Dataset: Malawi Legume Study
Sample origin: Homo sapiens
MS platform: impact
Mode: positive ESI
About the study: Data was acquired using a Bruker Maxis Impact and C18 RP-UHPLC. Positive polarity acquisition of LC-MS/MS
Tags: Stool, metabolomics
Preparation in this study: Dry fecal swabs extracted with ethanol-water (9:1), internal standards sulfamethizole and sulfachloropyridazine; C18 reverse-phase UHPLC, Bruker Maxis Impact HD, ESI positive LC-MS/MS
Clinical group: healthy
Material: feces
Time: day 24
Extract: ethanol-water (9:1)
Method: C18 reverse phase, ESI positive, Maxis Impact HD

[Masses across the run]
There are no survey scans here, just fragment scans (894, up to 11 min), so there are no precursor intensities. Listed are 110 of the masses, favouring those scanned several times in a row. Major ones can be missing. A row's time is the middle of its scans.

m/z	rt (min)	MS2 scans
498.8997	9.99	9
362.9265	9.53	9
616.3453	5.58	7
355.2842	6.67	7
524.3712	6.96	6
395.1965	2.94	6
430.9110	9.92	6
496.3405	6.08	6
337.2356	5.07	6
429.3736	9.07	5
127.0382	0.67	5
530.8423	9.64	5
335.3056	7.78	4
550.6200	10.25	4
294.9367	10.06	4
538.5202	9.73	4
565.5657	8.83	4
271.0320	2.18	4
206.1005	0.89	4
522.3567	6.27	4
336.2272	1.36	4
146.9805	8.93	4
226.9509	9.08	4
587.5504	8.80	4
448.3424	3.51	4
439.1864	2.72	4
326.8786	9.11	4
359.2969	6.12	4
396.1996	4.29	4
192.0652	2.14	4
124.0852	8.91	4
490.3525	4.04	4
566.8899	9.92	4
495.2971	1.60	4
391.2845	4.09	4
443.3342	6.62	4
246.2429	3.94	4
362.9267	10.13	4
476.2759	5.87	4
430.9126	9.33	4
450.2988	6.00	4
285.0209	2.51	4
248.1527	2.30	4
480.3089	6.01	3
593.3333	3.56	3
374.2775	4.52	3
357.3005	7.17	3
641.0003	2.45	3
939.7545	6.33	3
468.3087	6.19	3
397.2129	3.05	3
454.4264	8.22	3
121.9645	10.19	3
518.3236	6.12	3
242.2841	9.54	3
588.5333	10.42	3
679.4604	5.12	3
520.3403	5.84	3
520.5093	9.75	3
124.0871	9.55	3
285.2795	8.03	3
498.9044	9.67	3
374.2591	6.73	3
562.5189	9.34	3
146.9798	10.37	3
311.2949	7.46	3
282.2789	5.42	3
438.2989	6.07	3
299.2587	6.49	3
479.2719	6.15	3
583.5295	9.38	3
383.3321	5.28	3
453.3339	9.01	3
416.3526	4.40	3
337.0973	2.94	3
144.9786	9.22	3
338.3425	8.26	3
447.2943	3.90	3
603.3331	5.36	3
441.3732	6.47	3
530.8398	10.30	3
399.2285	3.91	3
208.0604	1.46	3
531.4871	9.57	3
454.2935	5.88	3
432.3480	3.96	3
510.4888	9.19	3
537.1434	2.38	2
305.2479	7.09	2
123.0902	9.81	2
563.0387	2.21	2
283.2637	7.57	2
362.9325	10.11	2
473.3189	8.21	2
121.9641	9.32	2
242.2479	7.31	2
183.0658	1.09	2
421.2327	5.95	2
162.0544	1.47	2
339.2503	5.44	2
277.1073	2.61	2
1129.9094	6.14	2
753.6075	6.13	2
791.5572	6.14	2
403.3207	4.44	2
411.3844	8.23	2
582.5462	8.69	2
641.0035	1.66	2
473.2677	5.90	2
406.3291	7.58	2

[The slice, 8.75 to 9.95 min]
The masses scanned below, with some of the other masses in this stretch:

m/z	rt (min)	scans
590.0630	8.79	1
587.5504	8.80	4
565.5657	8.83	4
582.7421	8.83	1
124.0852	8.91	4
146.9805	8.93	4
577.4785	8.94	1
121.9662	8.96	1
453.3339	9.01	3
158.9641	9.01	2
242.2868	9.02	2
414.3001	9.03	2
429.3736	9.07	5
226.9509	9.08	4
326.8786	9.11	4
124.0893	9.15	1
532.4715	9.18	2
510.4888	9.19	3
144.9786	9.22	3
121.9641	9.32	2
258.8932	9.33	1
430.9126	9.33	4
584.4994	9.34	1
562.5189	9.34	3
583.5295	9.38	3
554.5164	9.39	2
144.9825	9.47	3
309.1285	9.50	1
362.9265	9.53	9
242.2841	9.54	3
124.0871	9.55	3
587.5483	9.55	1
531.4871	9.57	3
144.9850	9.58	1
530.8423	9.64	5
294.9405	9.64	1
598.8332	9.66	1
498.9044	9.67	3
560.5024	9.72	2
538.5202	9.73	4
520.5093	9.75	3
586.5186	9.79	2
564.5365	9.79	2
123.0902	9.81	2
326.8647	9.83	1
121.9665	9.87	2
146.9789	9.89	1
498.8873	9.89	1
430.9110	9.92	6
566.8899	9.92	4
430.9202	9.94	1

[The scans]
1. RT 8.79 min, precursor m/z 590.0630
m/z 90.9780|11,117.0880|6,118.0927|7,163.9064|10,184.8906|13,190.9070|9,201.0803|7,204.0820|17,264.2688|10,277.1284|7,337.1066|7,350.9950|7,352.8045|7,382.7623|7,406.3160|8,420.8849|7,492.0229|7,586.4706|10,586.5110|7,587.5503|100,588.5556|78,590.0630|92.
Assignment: Likely inorganic or metal-containing ion. This scan alone may not settle the call. Confidence 0.77.

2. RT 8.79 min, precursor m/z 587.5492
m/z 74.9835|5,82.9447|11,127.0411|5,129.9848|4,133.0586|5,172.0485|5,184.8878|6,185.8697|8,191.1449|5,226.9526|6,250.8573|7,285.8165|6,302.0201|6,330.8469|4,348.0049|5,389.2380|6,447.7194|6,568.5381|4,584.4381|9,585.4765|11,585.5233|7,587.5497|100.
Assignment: Ion formula probably C36H72N2NaO2+. Another ion of the same compound would help confirm this.

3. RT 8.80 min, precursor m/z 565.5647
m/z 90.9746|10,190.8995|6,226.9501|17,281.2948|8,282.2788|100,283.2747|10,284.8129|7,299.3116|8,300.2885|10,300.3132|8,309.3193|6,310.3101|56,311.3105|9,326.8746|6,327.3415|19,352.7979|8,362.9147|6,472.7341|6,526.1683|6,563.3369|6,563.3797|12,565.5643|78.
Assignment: Ion formula probably C36H73N2O2+. Confidence 0.58.
Peak assignments: 565.5643 precursor | 310.3101 C20H40NO+ | 300.2885 C18H38NO2+ | 283.2747 C17H35N2O+ | 282.2788 C18H36NO+ | 281.2948 C18H37N2+
Ranked candidates for C36H72N2O2 [M+H]+: N-[2-(hexadecanoylamino)ethyl]octadecanamide, CCCCCCCCCCCCCCCCCC(=O)NCCNC(=O)CCCCCCCCCCCCCCC: 31% | N-[4-(hexadecanoylamino)butyl]hexadecanamide, CCCCCCCCCCCCCCCC(=O)NCCCCNC(=O)CCCCCCCCCCCCCCC: 9% | none of these: 60%

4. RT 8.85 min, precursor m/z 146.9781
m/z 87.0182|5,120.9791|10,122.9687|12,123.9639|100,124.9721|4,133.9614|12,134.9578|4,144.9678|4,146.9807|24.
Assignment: Likely inorganic or metal-containing ion. Confidence 0.80.

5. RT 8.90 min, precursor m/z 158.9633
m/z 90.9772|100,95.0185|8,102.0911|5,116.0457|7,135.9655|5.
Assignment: Likely salt cluster ion. Confidence 0.80.

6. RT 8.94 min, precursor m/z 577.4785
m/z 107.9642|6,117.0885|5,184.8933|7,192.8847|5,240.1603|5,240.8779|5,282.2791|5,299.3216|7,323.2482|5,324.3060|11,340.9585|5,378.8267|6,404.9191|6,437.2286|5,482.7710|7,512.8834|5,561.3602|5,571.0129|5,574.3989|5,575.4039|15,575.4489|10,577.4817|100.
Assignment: Ion formula probably C36H65O5+. This scan alone may not settle the call.

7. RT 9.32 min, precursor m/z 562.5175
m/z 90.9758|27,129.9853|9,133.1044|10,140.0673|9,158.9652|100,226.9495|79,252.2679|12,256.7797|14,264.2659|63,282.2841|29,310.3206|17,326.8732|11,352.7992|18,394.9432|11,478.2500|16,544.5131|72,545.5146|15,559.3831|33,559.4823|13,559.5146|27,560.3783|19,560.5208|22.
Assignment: Ion formula probably C36H68NO3+. Some main peaks are unassigned, so the spectrum may be mixed.

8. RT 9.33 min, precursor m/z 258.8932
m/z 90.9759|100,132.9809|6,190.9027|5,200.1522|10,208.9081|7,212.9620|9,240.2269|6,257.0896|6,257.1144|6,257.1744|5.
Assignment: Ion formula probably C4HClKN4OS2+. This scan alone may not settle the call. Some main peaks are unassigned, so the spectrum may be mixed.

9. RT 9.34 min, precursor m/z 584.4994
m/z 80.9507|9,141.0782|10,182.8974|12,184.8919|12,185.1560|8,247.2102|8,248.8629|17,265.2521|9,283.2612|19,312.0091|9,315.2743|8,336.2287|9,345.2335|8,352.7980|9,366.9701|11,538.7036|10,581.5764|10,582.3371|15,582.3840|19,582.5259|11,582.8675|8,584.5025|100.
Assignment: Ion formula probably C36H67NNaO3+. Another ion of the same compound would help confirm this.

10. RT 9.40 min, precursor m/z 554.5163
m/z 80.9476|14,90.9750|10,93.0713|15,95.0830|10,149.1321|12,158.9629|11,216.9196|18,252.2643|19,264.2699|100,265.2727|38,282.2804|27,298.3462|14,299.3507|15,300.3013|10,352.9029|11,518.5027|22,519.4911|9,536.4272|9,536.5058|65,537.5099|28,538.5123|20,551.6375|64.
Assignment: Ion C34H68NO4+, likely [M+H]+ of C34H67NO4; structure open.

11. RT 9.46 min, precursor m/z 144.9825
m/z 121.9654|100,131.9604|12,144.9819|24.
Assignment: Likely inorganic or metal-containing ion. Confidence 0.80.

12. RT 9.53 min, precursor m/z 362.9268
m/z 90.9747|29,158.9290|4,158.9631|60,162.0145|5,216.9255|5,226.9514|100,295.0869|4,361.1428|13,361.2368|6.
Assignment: Likely salt cluster ion. Confidence 0.80.

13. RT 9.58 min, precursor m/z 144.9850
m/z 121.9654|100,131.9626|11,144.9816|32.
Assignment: Ion formula probably C5H2N2NaS+. Some main peaks are unassigned, so the spectrum may be mixed.

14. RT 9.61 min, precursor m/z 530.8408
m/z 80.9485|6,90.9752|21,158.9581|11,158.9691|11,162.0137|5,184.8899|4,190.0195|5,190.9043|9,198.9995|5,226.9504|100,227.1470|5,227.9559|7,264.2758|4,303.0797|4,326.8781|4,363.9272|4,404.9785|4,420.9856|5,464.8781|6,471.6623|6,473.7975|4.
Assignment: Likely inorganic or metal-containing ion. This scan alone may not settle the call. Confidence 0.76.

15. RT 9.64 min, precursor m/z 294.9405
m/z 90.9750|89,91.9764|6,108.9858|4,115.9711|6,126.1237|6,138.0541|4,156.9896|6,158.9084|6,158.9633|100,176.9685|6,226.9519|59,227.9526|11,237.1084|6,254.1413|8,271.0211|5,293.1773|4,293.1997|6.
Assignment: Likely salt cluster ion. Confidence 0.97.

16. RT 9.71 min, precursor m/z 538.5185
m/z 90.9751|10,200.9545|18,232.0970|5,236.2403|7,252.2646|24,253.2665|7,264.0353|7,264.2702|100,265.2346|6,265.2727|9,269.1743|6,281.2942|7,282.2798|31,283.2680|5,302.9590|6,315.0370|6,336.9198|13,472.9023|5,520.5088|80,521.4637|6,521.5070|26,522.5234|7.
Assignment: [M+H]+ of Cer 18:1;O2/16:0, C34H67NO3 (rule-based lipid annotation).
Peak assignments: 520.5088 C34H66NO2+ (H2O lost) | 282.2798 C18H36NO+ | 264.2702 C18H34N+

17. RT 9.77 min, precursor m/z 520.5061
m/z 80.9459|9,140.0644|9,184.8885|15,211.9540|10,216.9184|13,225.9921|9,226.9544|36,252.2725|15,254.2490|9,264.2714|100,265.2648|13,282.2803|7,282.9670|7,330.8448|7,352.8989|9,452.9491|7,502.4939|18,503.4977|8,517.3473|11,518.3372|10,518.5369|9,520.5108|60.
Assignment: Comes out with scan 16, and together they fit one molecule, C34H67NO3, as [M+H]+ there and [M+H-H2O]+ here. The ion is then C34H66NO2+.

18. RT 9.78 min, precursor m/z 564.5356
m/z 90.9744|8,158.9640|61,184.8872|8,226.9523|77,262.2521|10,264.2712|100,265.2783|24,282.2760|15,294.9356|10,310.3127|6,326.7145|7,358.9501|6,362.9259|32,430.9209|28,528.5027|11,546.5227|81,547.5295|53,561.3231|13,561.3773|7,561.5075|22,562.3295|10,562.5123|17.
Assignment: Composition C36H70NO3+; not identified further. Some main peaks are unassigned, so the spectrum may be mixed.

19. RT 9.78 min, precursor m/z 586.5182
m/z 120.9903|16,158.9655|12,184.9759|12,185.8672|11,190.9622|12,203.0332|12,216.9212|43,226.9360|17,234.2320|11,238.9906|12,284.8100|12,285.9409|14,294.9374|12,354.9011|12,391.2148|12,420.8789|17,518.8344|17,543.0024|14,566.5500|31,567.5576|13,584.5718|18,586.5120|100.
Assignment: Composition C36H69NNaO3+; not identified further. Another ion of the same compound would help confirm this. Some main peaks are unassigned, so the spectrum may be mixed.

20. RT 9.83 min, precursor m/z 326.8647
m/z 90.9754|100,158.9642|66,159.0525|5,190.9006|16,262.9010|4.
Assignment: Likely inorganic or metal-containing ion. Confidence 0.80.

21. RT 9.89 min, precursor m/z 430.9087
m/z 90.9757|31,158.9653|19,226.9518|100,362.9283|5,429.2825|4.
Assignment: Likely inorganic or metal-containing ion. Confidence 0.80.

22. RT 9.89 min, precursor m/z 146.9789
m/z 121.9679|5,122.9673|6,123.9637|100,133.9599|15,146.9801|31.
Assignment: Likely inorganic or metal-containing ion. Confidence 0.80.

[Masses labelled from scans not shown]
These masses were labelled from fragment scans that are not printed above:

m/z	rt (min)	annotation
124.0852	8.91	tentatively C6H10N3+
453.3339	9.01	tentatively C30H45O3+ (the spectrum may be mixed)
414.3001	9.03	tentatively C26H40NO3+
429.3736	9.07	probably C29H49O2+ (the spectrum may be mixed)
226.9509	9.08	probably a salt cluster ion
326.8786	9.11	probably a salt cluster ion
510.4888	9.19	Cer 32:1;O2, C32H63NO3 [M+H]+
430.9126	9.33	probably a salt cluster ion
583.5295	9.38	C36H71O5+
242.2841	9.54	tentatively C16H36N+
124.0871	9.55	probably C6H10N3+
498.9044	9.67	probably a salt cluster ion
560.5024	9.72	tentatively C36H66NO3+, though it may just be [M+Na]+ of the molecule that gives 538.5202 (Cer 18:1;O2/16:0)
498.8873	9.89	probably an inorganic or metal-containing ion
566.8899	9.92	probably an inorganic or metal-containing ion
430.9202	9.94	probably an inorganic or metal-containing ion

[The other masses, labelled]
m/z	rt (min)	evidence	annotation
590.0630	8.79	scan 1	probably an inorganic or metal-containing ion
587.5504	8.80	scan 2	tentatively C36H72N2NaO2+
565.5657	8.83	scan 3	tentatively C36H73N2O2+
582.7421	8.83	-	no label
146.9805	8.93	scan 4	probably an inorganic or metal-containing ion
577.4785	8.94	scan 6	tentatively C36H65O5+
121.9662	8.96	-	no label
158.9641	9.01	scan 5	probably a salt cluster ion
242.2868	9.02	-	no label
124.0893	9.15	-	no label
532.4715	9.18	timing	probably [M+Na]+ of the molecule that gives 510.4888 (Cer 32:1;O2)
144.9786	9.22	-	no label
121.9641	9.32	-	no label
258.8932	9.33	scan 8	tentatively C4HClKN4OS2+ (the spectrum may be mixed)
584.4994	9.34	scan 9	tentatively C36H67NNaO3+
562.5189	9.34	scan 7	tentatively C36H68NO3+ (the spectrum may be mixed)
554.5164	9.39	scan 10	probably C34H67NO4 [M+H]+
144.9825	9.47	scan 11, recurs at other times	probably an inorganic or metal-containing ion (perhaps background, or a peak's tail)
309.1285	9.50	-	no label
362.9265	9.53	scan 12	probably a salt cluster ion
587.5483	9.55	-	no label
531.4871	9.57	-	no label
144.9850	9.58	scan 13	tentatively C5H2N2NaS+ (the spectrum may be mixed)
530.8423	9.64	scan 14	probably an inorganic or metal-containing ion
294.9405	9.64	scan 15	probably a salt cluster ion
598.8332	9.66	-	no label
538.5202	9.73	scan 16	Cer 18:1;O2/16:0, C34H67NO3 [M+H]+
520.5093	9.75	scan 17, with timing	probably [M+H-H2O]+ of the molecule that gives 538.5202 (Cer 18:1;O2/16:0)
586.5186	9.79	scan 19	probably C36H69NNaO3+ (the spectrum may be mixed)
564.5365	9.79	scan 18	probably C36H70NO3+ (the spectrum may be mixed)
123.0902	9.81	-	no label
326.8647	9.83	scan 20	probably an inorganic or metal-containing ion
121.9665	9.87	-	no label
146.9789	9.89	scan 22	probably an inorganic or metal-containing ion
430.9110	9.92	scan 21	probably an inorganic or metal-containing ion

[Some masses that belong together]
- At 9.19 min, 2 masses probably come from one molecule, Cer 32:1;O2 (C32H63NO3): 510.4888 [M+H]+ and 532.4715 [M+Na]+.
- At 9.73 min, 2 masses probably come from one molecule, Cer 18:1;O2/16:0 (C34H67NO3): 538.5202 [M+H]+ and 520.5093 [M+H-H2O]+.